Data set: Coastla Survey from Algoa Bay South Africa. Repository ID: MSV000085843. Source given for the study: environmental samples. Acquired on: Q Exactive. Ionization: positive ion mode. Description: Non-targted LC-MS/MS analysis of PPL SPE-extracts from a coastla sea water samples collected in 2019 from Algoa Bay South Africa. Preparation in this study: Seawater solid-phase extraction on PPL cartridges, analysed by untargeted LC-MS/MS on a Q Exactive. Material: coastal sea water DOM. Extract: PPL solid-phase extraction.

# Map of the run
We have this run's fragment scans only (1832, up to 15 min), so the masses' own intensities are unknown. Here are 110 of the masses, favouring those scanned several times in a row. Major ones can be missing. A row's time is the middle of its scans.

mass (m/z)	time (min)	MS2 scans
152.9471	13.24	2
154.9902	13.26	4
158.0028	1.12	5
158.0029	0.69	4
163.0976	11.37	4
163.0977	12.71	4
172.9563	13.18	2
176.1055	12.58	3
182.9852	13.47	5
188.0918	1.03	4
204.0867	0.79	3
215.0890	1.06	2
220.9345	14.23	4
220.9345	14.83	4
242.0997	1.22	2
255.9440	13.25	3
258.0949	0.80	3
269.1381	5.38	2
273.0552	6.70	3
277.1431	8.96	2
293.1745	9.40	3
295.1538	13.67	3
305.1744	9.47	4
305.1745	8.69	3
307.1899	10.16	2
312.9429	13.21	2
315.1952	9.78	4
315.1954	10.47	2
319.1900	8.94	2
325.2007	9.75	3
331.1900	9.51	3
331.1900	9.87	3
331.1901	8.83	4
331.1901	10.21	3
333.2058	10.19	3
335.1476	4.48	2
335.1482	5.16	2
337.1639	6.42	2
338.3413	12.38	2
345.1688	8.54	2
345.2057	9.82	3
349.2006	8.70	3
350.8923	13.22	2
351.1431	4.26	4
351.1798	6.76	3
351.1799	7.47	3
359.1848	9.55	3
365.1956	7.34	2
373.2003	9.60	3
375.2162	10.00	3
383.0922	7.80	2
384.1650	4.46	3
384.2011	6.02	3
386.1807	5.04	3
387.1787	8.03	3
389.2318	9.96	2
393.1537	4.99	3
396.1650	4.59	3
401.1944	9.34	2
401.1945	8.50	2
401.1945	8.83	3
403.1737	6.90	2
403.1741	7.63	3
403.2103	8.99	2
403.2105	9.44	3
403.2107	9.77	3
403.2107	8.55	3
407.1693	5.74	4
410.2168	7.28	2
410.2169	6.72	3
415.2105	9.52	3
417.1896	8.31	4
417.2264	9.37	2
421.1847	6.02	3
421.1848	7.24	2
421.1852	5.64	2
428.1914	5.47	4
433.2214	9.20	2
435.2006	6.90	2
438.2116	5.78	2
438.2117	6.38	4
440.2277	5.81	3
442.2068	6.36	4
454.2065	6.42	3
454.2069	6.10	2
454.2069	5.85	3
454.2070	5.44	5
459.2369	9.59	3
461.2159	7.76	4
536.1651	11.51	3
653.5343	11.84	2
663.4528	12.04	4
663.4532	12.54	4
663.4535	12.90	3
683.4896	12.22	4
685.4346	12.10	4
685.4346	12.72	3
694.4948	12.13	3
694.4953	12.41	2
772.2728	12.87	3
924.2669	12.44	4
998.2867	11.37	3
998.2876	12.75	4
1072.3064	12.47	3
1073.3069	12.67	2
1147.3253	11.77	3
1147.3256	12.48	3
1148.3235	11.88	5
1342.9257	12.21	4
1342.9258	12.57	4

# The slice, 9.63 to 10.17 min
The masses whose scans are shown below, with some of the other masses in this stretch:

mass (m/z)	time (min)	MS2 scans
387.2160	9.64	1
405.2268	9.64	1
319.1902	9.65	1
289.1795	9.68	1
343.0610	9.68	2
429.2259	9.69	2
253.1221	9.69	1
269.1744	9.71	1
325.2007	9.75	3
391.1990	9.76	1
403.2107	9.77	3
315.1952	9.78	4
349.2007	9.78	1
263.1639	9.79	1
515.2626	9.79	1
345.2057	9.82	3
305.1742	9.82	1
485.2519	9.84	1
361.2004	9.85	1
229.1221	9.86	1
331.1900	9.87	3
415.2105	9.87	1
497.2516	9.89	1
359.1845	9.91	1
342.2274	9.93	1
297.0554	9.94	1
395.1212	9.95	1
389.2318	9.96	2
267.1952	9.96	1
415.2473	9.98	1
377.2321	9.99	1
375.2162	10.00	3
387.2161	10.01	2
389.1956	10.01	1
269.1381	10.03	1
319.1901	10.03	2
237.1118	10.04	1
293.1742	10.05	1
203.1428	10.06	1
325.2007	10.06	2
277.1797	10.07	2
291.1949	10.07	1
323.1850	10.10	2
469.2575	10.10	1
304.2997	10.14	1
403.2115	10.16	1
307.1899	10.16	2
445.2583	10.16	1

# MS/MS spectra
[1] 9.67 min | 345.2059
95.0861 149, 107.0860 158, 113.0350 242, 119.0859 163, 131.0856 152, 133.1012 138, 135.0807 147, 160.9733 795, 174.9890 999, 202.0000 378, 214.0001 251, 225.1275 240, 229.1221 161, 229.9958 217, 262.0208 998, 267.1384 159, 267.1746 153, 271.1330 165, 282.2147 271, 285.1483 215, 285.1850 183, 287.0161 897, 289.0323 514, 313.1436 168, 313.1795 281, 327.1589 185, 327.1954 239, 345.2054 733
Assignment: Composition C21H29O4+; not identified further. This scan alone may not settle the call. Some main peaks are unassigned, so the spectrum may be mixed.

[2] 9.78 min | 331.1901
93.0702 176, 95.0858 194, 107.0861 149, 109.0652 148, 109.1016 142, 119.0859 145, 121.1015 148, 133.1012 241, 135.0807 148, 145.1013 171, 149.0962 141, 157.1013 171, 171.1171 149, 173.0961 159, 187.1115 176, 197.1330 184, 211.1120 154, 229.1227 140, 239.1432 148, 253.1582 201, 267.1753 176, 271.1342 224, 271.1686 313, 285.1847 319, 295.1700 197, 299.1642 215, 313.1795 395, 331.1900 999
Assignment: Composition C20H27O4+; not identified further. (p = 1.00).
Peak formulas, by exact mass: m/z 331.1900 precursor | m/z 313.1795 C20H25O3+ loss of H2O | m/z 299.1642 C19H23O3+ loss of CH4O | m/z 295.1700 C20H23O2+ loss of 2 H2O | m/z 285.1847 C19H25O2+ loss of CH2O2 | m/z 271.1342 C17H19O3+ loss of C3H8O | m/z 267.1753 C19H23O+ loss of CH2O2 + H2O | m/z 253.1582 C18H21O+ loss of C2H6O3 | m/z 239.1432 C17H19O+ loss of C3H8O3 | m/z 229.1227 C15H17O2+ | m/z 211.1120 C15H15O+ | m/z 197.1330 C15H17+ | m/z 187.1115 C13H15O+ | m/z 173.0961 C12H13O+ | m/z 171.1171 C13H15+ | m/z 157.1013 C12H13+ | m/z 149.0962 C10H13O+ | m/z 119.0859 C9H11+ | m/z 109.1016 C8H13+ | m/z 109.0652 C7H9O+ | m/z 107.0861 C8H11+ | m/z 95.0858 C7H11+ | m/z 93.0702 C7H9+

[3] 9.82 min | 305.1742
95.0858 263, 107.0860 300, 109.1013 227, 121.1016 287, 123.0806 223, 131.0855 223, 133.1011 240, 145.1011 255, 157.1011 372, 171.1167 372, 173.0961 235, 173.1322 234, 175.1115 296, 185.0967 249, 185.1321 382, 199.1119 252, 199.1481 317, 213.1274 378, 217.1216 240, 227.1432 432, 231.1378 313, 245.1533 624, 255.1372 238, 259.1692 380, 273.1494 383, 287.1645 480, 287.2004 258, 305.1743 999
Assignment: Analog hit: Damsin | C=C1C(=O)OC2C1CCC(C)C1CCC(=O)C12C | [M+H]+ | delta +56.0262 | +C3H4O. So [M+H]+ of C18H24O4. Treat the relationship as a lead only.
Peak formulas, by exact mass: m/z 305.1743 precursor | m/z 287.1645 C18H23O3+ loss of H2O | m/z 259.1692 C17H23O2+ loss of CH2O2 | m/z 245.1533 C16H21O2+ loss of C2H4O2 | m/z 231.1378 C15H19O2+ loss of C3H6O2 | m/z 227.1432 C16H19O+ loss of C2H6O3 | m/z 213.1274 C15H17O+ loss of C3H8O3 | m/z 199.1119 C14H15O+ | m/z 185.1321 C14H17+ | m/z 185.0967 C13H13O+ | m/z 175.1115 C12H15O+ | m/z 173.0961 C12H13O+ | m/z 171.1167 C13H15+ | m/z 157.1011 C12H13+ | m/z 131.0855 C10H11+ | m/z 123.0806 C8H11O+ | m/z 107.0860 C8H11+ | m/z 95.0858 C7H11+

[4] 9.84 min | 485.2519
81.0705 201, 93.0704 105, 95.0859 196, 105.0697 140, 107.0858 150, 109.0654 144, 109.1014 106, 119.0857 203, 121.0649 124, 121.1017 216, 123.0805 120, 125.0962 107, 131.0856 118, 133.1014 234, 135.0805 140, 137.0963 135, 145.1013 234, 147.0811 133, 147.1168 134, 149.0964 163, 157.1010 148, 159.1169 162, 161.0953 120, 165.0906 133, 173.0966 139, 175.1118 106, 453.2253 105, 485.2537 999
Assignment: C28H37O7+; most likely C28H36O7 as [M+H]+. No structure assigned. (p = 0.83).
Peak formulas, by exact mass: m/z 485.2537 precursor | m/z 175.1118 C12H15O+ | m/z 173.0966 C12H13O+ | m/z 165.0906 C10H13O2+ | m/z 157.1010 C12H13+ | m/z 149.0964 C10H13O+ | m/z 147.1168 C11H15+ | m/z 147.0811 C10H11O+ | m/z 137.0963 C9H13O+ | m/z 131.0856 C10H11+ | m/z 125.0962 C8H13O+ | m/z 123.0805 C8H11O+ | m/z 121.0649 C8H9O+ | m/z 119.0857 C9H11+ | m/z 109.1014 C8H13+ | m/z 109.0654 C7H9O+ | m/z 107.0858 C8H11+ | m/z 105.0697 C8H9+ | m/z 95.0859 C7H11+ | m/z 93.0704 C7H9+ | m/z 81.0705 C6H9+

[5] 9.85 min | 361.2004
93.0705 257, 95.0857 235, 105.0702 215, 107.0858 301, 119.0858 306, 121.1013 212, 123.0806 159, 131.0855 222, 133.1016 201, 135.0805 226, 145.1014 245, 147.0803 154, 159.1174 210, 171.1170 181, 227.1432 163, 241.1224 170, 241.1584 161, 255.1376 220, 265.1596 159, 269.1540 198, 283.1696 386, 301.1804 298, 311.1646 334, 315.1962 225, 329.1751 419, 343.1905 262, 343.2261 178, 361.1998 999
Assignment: Composition C21H29O5+; not identified further. (p = 1.00).
Peak formulas, by exact mass: m/z 361.1998 precursor | m/z 343.1905 C21H27O4+ loss of H2O | m/z 329.1751 C20H25O4+ loss of CH4O | m/z 315.1962 C20H27O3+ loss of CH2O2 | m/z 311.1646 C20H23O3+ | m/z 301.1804 C19H25O3+ loss of C2H4O2 | m/z 283.1696 C19H23O2+ loss of C2H6O3 | m/z 269.1540 C18H21O2+ loss of C3H8O3 | m/z 265.1596 C19H21O+ | m/z 255.1376 C17H19O2+ | m/z 241.1584 C17H21O+ | m/z 241.1224 C16H17O2+ | m/z 227.1432 C16H19O+ | m/z 171.1170 C13H15+ | m/z 147.0803 C10H11O+ | m/z 131.0855 C10H11+ | m/z 123.0806 C8H11O+ | m/z 119.0858 C9H11+ | m/z 107.0858 C8H11+ | m/z 105.0702 C8H9+ | m/z 95.0857 C7H11+ | m/z 93.0705 C7H9+

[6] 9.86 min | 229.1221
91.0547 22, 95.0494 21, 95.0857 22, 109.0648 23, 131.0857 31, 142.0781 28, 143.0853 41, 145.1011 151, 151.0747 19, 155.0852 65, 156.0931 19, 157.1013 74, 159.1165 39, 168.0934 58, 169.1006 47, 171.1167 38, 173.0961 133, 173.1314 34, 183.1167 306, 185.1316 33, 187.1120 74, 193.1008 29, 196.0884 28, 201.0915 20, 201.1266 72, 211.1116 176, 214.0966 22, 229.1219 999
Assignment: Composition C15H17O2+; not identified further. (p = 1.00).
Peak formulas, by exact mass: m/z 229.1219 precursor | m/z 211.1116 C15H15O+ loss of H2O | m/z 201.0915 C13H13O2+ loss of C2H4 | m/z 193.1008 C15H13+ loss of 2 H2O | m/z 187.1120 C13H15O+ loss of C2H2O | m/z 183.1167 C14H15+ loss of CH2O2 | m/z 173.0961 C12H13O+ loss of C3H4O | m/z 171.1167 C13H15+ loss of C2H2O2 | m/z 169.1006 C13H13+ loss of C2H4O2 | m/z 168.0934 C13H12+• | m/z 157.1013 C12H13+ loss of C3H4O2 | m/z 155.0852 C12H11+ loss of C3H6O2 | m/z 151.0747 C9H11O2+ loss of C6H6 | m/z 143.0853 C11H11+ loss of C4H6O2 | m/z 131.0857 C10H11+ loss of C5H6O2 | m/z 109.0648 C7H9O+ | m/z 95.0857 C7H11+ | m/z 95.0494 C6H7O+ | m/z 91.0547 C7H7+

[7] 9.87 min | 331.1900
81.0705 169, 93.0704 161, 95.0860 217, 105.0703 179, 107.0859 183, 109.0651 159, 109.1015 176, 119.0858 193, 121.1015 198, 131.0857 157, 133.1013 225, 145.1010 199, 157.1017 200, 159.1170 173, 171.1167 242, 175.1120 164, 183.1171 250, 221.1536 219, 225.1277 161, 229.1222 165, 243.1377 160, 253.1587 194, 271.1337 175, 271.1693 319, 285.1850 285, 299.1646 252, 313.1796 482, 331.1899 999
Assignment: Composition C20H27O4+; not identified further. (p = 0.99).
Peak formulas, by exact mass: m/z 331.1899 precursor | m/z 313.1796 C20H25O3+ loss of H2O | m/z 299.1646 C19H23O3+ loss of CH4O | m/z 285.1850 C19H25O2+ loss of CH2O2 | m/z 271.1693 C18H23O2+ loss of C2H4O2 | m/z 271.1337 C17H19O3+ loss of C3H8O | m/z 253.1587 C18H21O+ loss of C2H6O3 | m/z 243.1377 C16H19O2+ loss of C4H8O2 | m/z 229.1222 C15H17O2+ | m/z 225.1277 C16H17O+ | m/z 221.1536 C14H21O2+ | m/z 183.1171 C14H15+ | m/z 175.1120 C12H15O+ | m/z 171.1167 C13H15+ | m/z 157.1017 C12H13+ | m/z 131.0857 C10H11+ | m/z 119.0858 C9H11+ | m/z 109.1015 C8H13+ | m/z 109.0651 C7H9O+ | m/z 107.0859 C8H11+ | m/z 105.0703 C8H9+ | m/z 95.0860 C7H11+ | m/z 93.0704 C7H9+ | m/z 81.0705 C6H9+

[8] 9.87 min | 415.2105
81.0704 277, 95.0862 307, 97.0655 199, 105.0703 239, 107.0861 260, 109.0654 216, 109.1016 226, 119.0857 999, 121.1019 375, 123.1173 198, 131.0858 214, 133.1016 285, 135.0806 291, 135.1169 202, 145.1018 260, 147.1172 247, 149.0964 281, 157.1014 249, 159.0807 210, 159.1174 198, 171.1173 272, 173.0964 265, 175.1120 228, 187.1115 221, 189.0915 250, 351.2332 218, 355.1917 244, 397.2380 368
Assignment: Low-mass fragments fit 171.1173 C13H15+, 157.1014 C12H13+, 149.0964 C10H13O+, 147.1172 C11H15+, 135.1169 C10H15+, 131.0858 C10H11+, 123.1173 C9H15+, 119.0857 C9H11+, 109.1016 C8H13+, 109.0654 C7H9O+, 107.0861 C8H11+, 105.0703 C8H9+, 97.0655 C6H9O+, 95.0862 C7H11+, 81.0704 C6H9+. Formula: undetermined. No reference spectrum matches.

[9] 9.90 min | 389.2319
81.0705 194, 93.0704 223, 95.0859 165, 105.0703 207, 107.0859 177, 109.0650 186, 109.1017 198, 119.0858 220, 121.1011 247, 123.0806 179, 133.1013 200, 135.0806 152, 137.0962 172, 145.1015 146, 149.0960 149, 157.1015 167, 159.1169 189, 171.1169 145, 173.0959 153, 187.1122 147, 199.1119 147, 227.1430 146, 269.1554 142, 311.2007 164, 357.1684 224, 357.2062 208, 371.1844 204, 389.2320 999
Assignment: Composition C23H33O5+; not identified further. (p = 0.97).
Peak formulas, by exact mass: m/z 389.2320 precursor | m/z 357.2062 C22H29O4+ loss of CH4O | m/z 311.2007 C21H27O2+ loss of C2H6O3 | m/z 227.1430 C16H19O+ | m/z 199.1119 C14H15O+ | m/z 187.1122 C13H15O+ | m/z 173.0959 C12H13O+ | m/z 171.1169 C13H15+ | m/z 157.1015 C12H13+ | m/z 149.0960 C10H13O+ | m/z 137.0962 C9H13O+ | m/z 123.0806 C8H11O+ | m/z 119.0858 C9H11+ | m/z 109.1017 C8H13+ | m/z 109.0650 C7H9O+ | m/z 107.0859 C8H11+ | m/z 105.0703 C8H9+ | m/z 95.0859 C7H11+ | m/z 93.0704 C7H9+ | m/z 81.0705 C6H9+
Structure candidates, most likely first: COC1=CC(C)C2CC3OC(=O)CC4C(C)C(OC)C(OC)C(C2(C)C1=O)C34C as [M+H-H2O]+ (0.06) | COC1OC23CC(=O)C4C1(CCC1(C)C(=O)CCC41C)C2CCC(=O)C3(C)C as [M+H]+ (0.06) | something else (0.88)

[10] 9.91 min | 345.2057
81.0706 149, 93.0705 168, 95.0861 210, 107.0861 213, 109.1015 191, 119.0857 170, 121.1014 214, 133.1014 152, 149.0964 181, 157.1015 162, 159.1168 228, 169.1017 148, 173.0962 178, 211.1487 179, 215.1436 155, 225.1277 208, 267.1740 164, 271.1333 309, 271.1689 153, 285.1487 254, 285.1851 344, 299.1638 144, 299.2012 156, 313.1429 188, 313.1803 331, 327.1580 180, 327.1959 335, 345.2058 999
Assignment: Composition C21H29O4+; not identified further. (p = 0.99).
Peak formulas, by exact mass: m/z 345.2058 precursor | m/z 327.1959 C21H27O3+ loss of H2O | m/z 313.1803 C20H25O3+ loss of CH4O | m/z 299.2012 C20H27O2+ loss of CH2O2 | m/z 299.1638 C19H23O3+ loss of C2H6O | m/z 285.1851 C19H25O2+ loss of C2H4O2 | m/z 285.1487 C18H21O3+ loss of C3H8O | m/z 271.1689 C18H23O2+ loss of C3H6O2 | m/z 271.1333 C17H19O3+ loss of C4H10O | m/z 267.1740 C19H23O+ loss of C2H6O3 | m/z 225.1277 C16H17O+ | m/z 215.1436 C15H19O+ | m/z 211.1487 C16H19+ | m/z 173.0962 C12H13O+ | m/z 169.1017 C13H13+ | m/z 157.1015 C12H13+ | m/z 149.0964 C10H13O+ | m/z 119.0857 C9H11+ | m/z 109.1015 C8H13+ | m/z 107.0861 C8H11+ | m/z 95.0861 C7H11+ | m/z 93.0705 C7H9+ | m/z 81.0706 C6H9+

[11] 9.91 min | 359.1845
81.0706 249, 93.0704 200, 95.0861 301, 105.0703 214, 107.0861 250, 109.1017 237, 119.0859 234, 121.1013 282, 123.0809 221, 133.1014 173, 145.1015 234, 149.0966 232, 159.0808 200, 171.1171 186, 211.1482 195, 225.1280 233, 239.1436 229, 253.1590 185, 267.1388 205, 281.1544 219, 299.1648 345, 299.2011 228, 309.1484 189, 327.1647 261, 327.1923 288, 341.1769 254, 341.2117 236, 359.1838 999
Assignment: Composition C21H27O5+; not identified further. (p = 1.00).
Peak formulas, by exact mass: m/z 359.1838 precursor | m/z 309.1484 C20H21O3+ | m/z 299.1648 C19H23O3+ loss of C2H4O2 | m/z 281.1544 C19H21O2+ loss of C2H6O3 | m/z 267.1388 C18H19O2+ loss of C3H8O3 | m/z 253.1590 C18H21O+ | m/z 239.1436 C17H19O+ | m/z 225.1280 C16H17O+ | m/z 211.1482 C16H19+ | m/z 171.1171 C13H15+ | m/z 159.0808 C11H11O+ | m/z 149.0966 C10H13O+ | m/z 123.0809 C8H11O+ | m/z 119.0859 C9H11+ | m/z 109.1017 C8H13+ | m/z 107.0861 C8H11+ | m/z 105.0703 C8H9+ | m/z 95.0861 C7H11+ | m/z 93.0704 C7H9+ | m/z 81.0706 C6H9+

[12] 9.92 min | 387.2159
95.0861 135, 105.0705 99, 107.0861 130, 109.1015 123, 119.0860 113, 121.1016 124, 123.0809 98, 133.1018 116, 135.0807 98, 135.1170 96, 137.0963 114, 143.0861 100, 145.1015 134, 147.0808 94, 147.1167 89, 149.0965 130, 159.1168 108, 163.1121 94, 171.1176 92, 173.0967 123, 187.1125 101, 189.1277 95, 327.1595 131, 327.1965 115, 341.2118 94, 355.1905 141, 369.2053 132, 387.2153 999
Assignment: Composition C23H31O5+; not identified further. (p = 0.99).
Peak formulas, by exact mass: m/z 387.2153 precursor | m/z 369.2053 C23H29O4+ loss of H2O | m/z 355.1905 C22H27O4+ loss of CH4O | m/z 341.2118 C22H29O3+ loss of CH2O2 | m/z 327.1965 C21H27O3+ loss of C2H4O2 | m/z 327.1595 C20H23O4+ loss of C3H8O | m/z 189.1277 C13H17O+ | m/z 187.1125 C13H15O+ | m/z 173.0967 C12H13O+ | m/z 171.1176 C13H15+ | m/z 163.1121 C11H15O+ | m/z 149.0965 C10H13O+ | m/z 147.1167 C11H15+ | m/z 147.0808 C10H11O+ | m/z 143.0861 C11H11+ | m/z 137.0963 C9H13O+ | m/z 135.1170 C10H15+ | m/z 123.0809 C8H11O+ | m/z 119.0860 C9H11+ | m/z 109.1015 C8H13+ | m/z 107.0861 C8H11+ | m/z 105.0705 C8H9+ | m/z 95.0861 C7H11+

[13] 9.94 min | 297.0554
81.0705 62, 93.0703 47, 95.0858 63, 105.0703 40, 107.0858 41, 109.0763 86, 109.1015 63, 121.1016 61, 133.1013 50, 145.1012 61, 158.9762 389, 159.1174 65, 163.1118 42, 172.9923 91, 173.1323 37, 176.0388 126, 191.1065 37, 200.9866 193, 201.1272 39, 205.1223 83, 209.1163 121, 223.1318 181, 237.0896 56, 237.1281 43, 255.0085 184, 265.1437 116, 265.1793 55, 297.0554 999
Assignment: [M+H]+ of C14H14Cl2N2O: imazalil, C=CCOC(Cn1ccnc1)c1ccc(Cl)cc1Cl, or an isomer much like it. (p = 0.94).
Peak formulas, by exact mass: m/z 297.0554 precursor | m/z 255.0085 C11H9Cl2N2O+ loss of C3H6 | m/z 200.9866 C9H7Cl2O+ loss of C5H8N2 | m/z 176.0388 C11H9Cl+• | m/z 172.9923 C8H7Cl2+ | m/z 163.1118 C11H15O+ | m/z 158.9762 C7H5Cl2+ | m/z 109.1015 C8H13+ | m/z 109.0763 C6H9N2+ | m/z 107.0858 C8H11+ | m/z 105.0703 C8H9+ | m/z 95.0858 C7H11+ | m/z 93.0703 C7H9+ | m/z 81.0705 C6H9+
Structure candidates for C14H14Cl2N2O [M+H]+, most likely first: imazalil, C=CCOC(Cn1ccnc1)c1ccc(Cl)cc1Cl (0.45) | something else (0.55)

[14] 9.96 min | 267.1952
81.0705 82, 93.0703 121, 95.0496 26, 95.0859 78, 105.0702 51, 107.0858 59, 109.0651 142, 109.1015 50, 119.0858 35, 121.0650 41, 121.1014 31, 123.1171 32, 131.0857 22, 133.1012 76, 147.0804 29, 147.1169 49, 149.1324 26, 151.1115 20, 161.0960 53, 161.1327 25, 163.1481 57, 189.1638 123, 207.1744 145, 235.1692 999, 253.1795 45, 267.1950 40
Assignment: Composition C16H27O3+; not identified further. (p = 1.00).
Peak formulas, by exact mass: m/z 267.1950 precursor | m/z 253.1795 C15H25O3+ loss of CH2 | m/z 235.1692 C15H23O2+ loss of CH4O | m/z 207.1744 C14H23O+ loss of C2H4O2 | m/z 189.1638 C14H21+ loss of C2H6O3 | m/z 163.1481 C12H19+ | m/z 147.1169 C11H15+ | m/z 121.0650 C8H9O+ | m/z 109.1015 C8H13+ | m/z 109.0651 C7H9O+ | m/z 107.0858 C8H11+ | m/z 105.0702 C8H9+ | m/z 95.0859 C7H11+ | m/z 93.0703 C7H9+ | m/z 81.0705 C6H9+

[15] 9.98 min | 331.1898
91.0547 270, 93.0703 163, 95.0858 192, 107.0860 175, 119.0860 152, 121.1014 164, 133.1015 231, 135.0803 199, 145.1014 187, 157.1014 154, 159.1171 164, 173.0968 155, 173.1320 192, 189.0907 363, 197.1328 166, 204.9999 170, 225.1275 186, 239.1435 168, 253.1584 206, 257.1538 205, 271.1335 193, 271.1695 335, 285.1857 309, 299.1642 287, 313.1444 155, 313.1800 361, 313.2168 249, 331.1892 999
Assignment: Composition C20H27O4+; not identified further. (p = 1.00).
Peak formulas, by exact mass: m/z 331.1892 precursor | m/z 313.1800 C20H25O3+ loss of H2O | m/z 299.1642 C19H23O3+ loss of CH4O | m/z 285.1857 C19H25O2+ loss of CH2O2 | m/z 271.1695 C18H23O2+ loss of C2H4O2 | m/z 271.1335 C17H19O3+ loss of C3H8O | m/z 257.1538 C17H21O2+ loss of C3H6O2 | m/z 253.1584 C18H21O+ loss of C2H6O3 | m/z 239.1435 C17H19O+ loss of C3H8O3 | m/z 225.1275 C16H17O+ | m/z 197.1328 C15H17+ | m/z 189.0907 C12H13O2+ | m/z 173.1320 C13H17+ | m/z 173.0968 C12H13O+ | m/z 157.1014 C12H13+ | m/z 119.0860 C9H11+ | m/z 107.0860 C8H11+ | m/z 95.0858 C7H11+ | m/z 93.0703 C7H9+ | m/z 91.0547 C7H7+

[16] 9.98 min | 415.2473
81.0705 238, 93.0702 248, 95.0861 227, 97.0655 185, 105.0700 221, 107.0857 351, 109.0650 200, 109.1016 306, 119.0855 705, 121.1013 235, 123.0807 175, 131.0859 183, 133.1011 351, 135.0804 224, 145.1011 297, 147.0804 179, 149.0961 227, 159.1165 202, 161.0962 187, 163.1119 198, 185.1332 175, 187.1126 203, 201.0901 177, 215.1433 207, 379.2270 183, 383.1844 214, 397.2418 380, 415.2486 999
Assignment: Composition C25H35O5+; not identified further. (p = 0.99).
Peak formulas, by exact mass: m/z 415.2486 precursor | m/z 379.2270 C25H31O3+ loss of 2 H2O | m/z 215.1433 C15H19O+ | m/z 187.1126 C13H15O+ | m/z 185.1332 C14H17+ | m/z 163.1119 C11H15O+ | m/z 161.0962 C11H13O+ | m/z 149.0961 C10H13O+ | m/z 147.0804 C10H11O+ | m/z 131.0859 C10H11+ | m/z 123.0807 C8H11O+ | m/z 119.0855 C9H11+ | m/z 109.1016 C8H13+ | m/z 109.0650 C7H9O+ | m/z 107.0857 C8H11+ | m/z 105.0700 C8H9+ | m/z 97.0655 C6H9O+ | m/z 95.0861 C7H11+ | m/z 93.0702 C7H9+ | m/z 81.0705 C6H9+

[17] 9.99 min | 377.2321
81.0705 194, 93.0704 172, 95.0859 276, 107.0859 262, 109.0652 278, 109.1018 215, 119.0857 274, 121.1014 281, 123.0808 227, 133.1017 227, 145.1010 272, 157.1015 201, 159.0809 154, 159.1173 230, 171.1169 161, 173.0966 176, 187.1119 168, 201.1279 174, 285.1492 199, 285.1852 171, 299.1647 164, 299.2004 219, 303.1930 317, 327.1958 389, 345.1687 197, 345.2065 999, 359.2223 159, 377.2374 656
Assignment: Neutral losses: H2O to 359.2223, CH4O to 345.2065. Low-mass fragments fit 171.1169 C13H15+, 157.1015 C12H13+, 123.0808 C8H11O+, 119.0857 C9H11+, 109.1018 C8H13+, 109.0652 C7H9O+, 107.0859 C8H11+, 95.0859 C7H11+, 93.0704 C7H9+, 81.0705 C6H9+. Formula: undetermined. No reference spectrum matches.

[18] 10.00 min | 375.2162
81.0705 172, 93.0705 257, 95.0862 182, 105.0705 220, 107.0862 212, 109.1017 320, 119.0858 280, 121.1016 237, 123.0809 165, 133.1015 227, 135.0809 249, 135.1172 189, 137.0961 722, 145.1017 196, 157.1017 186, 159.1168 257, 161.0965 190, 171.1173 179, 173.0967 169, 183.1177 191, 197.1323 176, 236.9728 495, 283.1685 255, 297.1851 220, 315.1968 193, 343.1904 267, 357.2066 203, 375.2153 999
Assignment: Composition C22H31O5+; not identified further. (p = 1.00).
Peak formulas, by exact mass: m/z 375.2153 precursor | m/z 357.2066 C22H29O4+ loss of H2O | m/z 343.1904 C21H27O4+ loss of CH4O | m/z 315.1968 C20H27O3+ loss of C2H4O2 | m/z 297.1851 C20H25O2+ loss of C2H6O3 | m/z 197.1323 C15H17+ | m/z 183.1177 C14H15+ | m/z 173.0967 C12H13O+ | m/z 171.1173 C13H15+ | m/z 161.0965 C11H13O+ | m/z 157.1017 C12H13+ | m/z 137.0961 C9H13O+ | m/z 135.1172 C10H15+ | m/z 123.0809 C8H11O+ | m/z 119.0858 C9H11+ | m/z 109.1017 C8H13+ | m/z 107.0862 C8H11+ | m/z 105.0705 C8H9+ | m/z 95.0862 C7H11+ | m/z 93.0705 C7H9+ | m/z 81.0705 C6H9+

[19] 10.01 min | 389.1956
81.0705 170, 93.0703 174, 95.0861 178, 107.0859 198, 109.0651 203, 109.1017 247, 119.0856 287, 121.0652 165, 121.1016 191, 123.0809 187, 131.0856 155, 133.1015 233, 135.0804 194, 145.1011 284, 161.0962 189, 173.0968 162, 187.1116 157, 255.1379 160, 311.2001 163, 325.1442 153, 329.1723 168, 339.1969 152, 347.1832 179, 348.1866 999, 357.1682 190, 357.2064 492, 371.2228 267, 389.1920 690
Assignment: Low-mass fragments fit 131.0856 C10H11+, 123.0809 C8H11O+, 121.0652 C8H9O+, 119.0856 C9H11+, 109.1017 C8H13+, 109.0651 C7H9O+, 107.0859 C8H11+, 95.0861 C7H11+, 93.0703 C7H9+, 81.0705 C6H9+. Formula: undetermined. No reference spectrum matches.

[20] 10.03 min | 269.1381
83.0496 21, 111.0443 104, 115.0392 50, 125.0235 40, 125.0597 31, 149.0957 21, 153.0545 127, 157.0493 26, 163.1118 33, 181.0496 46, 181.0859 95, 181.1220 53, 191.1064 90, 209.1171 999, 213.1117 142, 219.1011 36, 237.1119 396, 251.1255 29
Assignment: Composition C14H21O5+; not identified further. (p = 1.00).
Peak formulas, by exact mass: m/z 237.1119 C13H17O4+ loss of CH4O | m/z 213.1117 C11H17O4+ loss of C3H4O | m/z 209.1171 C12H17O3+ loss of C2H4O2 | m/z 191.1064 C12H15O2+ loss of C2H6O3 | m/z 181.1220 C11H17O2+ loss of C3H4O3 | m/z 181.0859 C10H13O3+ loss of C4H8O2 | m/z 181.0496 C9H9O4+ loss of C5H12O | m/z 153.0545 C8H9O3+ | m/z 125.0235 C6H5O3+ | m/z 115.0392 C5H7O3+ | m/z 111.0443 C6H7O2+

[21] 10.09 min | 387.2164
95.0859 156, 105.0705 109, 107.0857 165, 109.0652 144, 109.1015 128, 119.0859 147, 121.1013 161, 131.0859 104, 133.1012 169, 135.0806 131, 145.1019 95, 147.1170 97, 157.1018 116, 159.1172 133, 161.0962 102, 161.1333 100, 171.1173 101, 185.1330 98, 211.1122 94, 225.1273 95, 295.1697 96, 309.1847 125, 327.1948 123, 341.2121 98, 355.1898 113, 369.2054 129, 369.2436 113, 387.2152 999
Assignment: Composition C23H31O5+; not identified further. (p = 1.00).
Peak formulas, by exact mass: m/z 387.2152 precursor | m/z 369.2054 C23H29O4+ loss of H2O | m/z 355.1898 C22H27O4+ loss of CH4O | m/z 341.2121 C22H29O3+ loss of CH2O2 | m/z 327.1948 C21H27O3+ loss of C2H4O2 | m/z 309.1847 C21H25O2+ loss of C2H6O3 | m/z 295.1697 C20H23O2+ loss of C3H8O3 | m/z 225.1273 C16H17O+ | m/z 211.1122 C15H15O+ | m/z 185.1330 C14H17+ | m/z 171.1173 C13H15+ | m/z 161.1333 C12H17+ | m/z 161.0962 C11H13O+ | m/z 157.1018 C12H13+ | m/z 147.1170 C11H15+ | m/z 131.0859 C10H11+ | m/z 119.0859 C9H11+ | m/z 109.1015 C8H13+ | m/z 109.0652 C7H9O+ | m/z 107.0857 C8H11+ | m/z 105.0705 C8H9+ | m/z 95.0859 C7H11+

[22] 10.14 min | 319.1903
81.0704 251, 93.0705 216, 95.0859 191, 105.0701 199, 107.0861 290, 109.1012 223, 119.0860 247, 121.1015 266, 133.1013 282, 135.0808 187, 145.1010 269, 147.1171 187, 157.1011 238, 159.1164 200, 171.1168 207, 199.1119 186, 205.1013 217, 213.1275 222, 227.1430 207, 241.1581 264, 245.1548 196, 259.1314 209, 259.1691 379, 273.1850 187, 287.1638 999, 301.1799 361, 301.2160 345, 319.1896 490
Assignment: Composition C19H27O4+; not identified further. (p = 1.00).
Peak formulas, by exact mass: m/z 319.1896 precursor | m/z 301.1799 C19H25O3+ loss of H2O | m/z 287.1638 C18H23O3+ loss of CH4O | m/z 273.1850 C18H25O2+ loss of CH2O2 | m/z 259.1691 C17H23O2+ loss of C2H4O2 | m/z 245.1548 C16H21O2+ loss of C3H6O2 | m/z 227.1430 C16H19O+ loss of C3H8O3 | m/z 213.1275 C15H17O+ | m/z 205.1013 C16H13+ | m/z 199.1119 C14H15O+ | m/z 171.1168 C13H15+ | m/z 157.1011 C12H13+ | m/z 147.1171 C11H15+ | m/z 119.0860 C9H11+ | m/z 109.1012 C8H13+ | m/z 107.0861 C8H11+ | m/z 105.0701 C8H9+ | m/z 95.0859 C7H11+ | m/z 93.0705 C7H9+ | m/z 81.0704 C6H9+

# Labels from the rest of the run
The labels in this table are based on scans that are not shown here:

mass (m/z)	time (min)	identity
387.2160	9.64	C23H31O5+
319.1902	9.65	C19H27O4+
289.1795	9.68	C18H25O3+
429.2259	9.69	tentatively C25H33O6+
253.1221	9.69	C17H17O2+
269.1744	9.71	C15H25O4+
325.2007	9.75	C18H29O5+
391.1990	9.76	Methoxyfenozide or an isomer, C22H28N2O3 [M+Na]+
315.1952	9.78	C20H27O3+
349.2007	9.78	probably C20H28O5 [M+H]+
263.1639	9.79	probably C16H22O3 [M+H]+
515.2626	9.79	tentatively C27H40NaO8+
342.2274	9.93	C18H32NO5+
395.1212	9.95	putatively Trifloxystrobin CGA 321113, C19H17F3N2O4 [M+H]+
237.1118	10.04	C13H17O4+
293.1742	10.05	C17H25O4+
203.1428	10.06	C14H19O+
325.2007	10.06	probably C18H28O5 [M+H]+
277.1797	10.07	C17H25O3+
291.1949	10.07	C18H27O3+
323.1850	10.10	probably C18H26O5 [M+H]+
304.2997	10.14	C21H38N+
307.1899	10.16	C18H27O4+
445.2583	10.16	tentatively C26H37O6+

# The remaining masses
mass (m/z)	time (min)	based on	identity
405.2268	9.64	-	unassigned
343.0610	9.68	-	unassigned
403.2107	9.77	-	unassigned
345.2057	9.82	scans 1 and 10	probably C21H29O4+ (the spectrum may be mixed)
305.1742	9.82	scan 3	probably C18H24O4 [M+H]+
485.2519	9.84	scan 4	probably C28H36O7 [M+H]+
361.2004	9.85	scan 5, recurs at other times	C21H29O5+ (perhaps background, or a peak's tail)
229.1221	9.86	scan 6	C15H17O2+
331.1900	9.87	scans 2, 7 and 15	C20H27O4+
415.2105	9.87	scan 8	unassigned
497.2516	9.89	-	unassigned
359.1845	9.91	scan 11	C21H27O5+
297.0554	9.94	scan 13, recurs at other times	imazalil or an isomer, C14H14Cl2N2O [M+H]+ (perhaps background, or a peak's tail)
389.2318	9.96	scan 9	C23H33O5+
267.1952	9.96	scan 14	C16H27O3+
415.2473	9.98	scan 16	C25H35O5+
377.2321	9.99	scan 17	unassigned
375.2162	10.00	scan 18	C22H31O5+
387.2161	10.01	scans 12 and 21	C23H31O5+
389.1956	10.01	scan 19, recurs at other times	unassigned (perhaps background, or a peak's tail)
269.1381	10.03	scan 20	C14H21O5+
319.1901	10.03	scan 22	C19H27O4+
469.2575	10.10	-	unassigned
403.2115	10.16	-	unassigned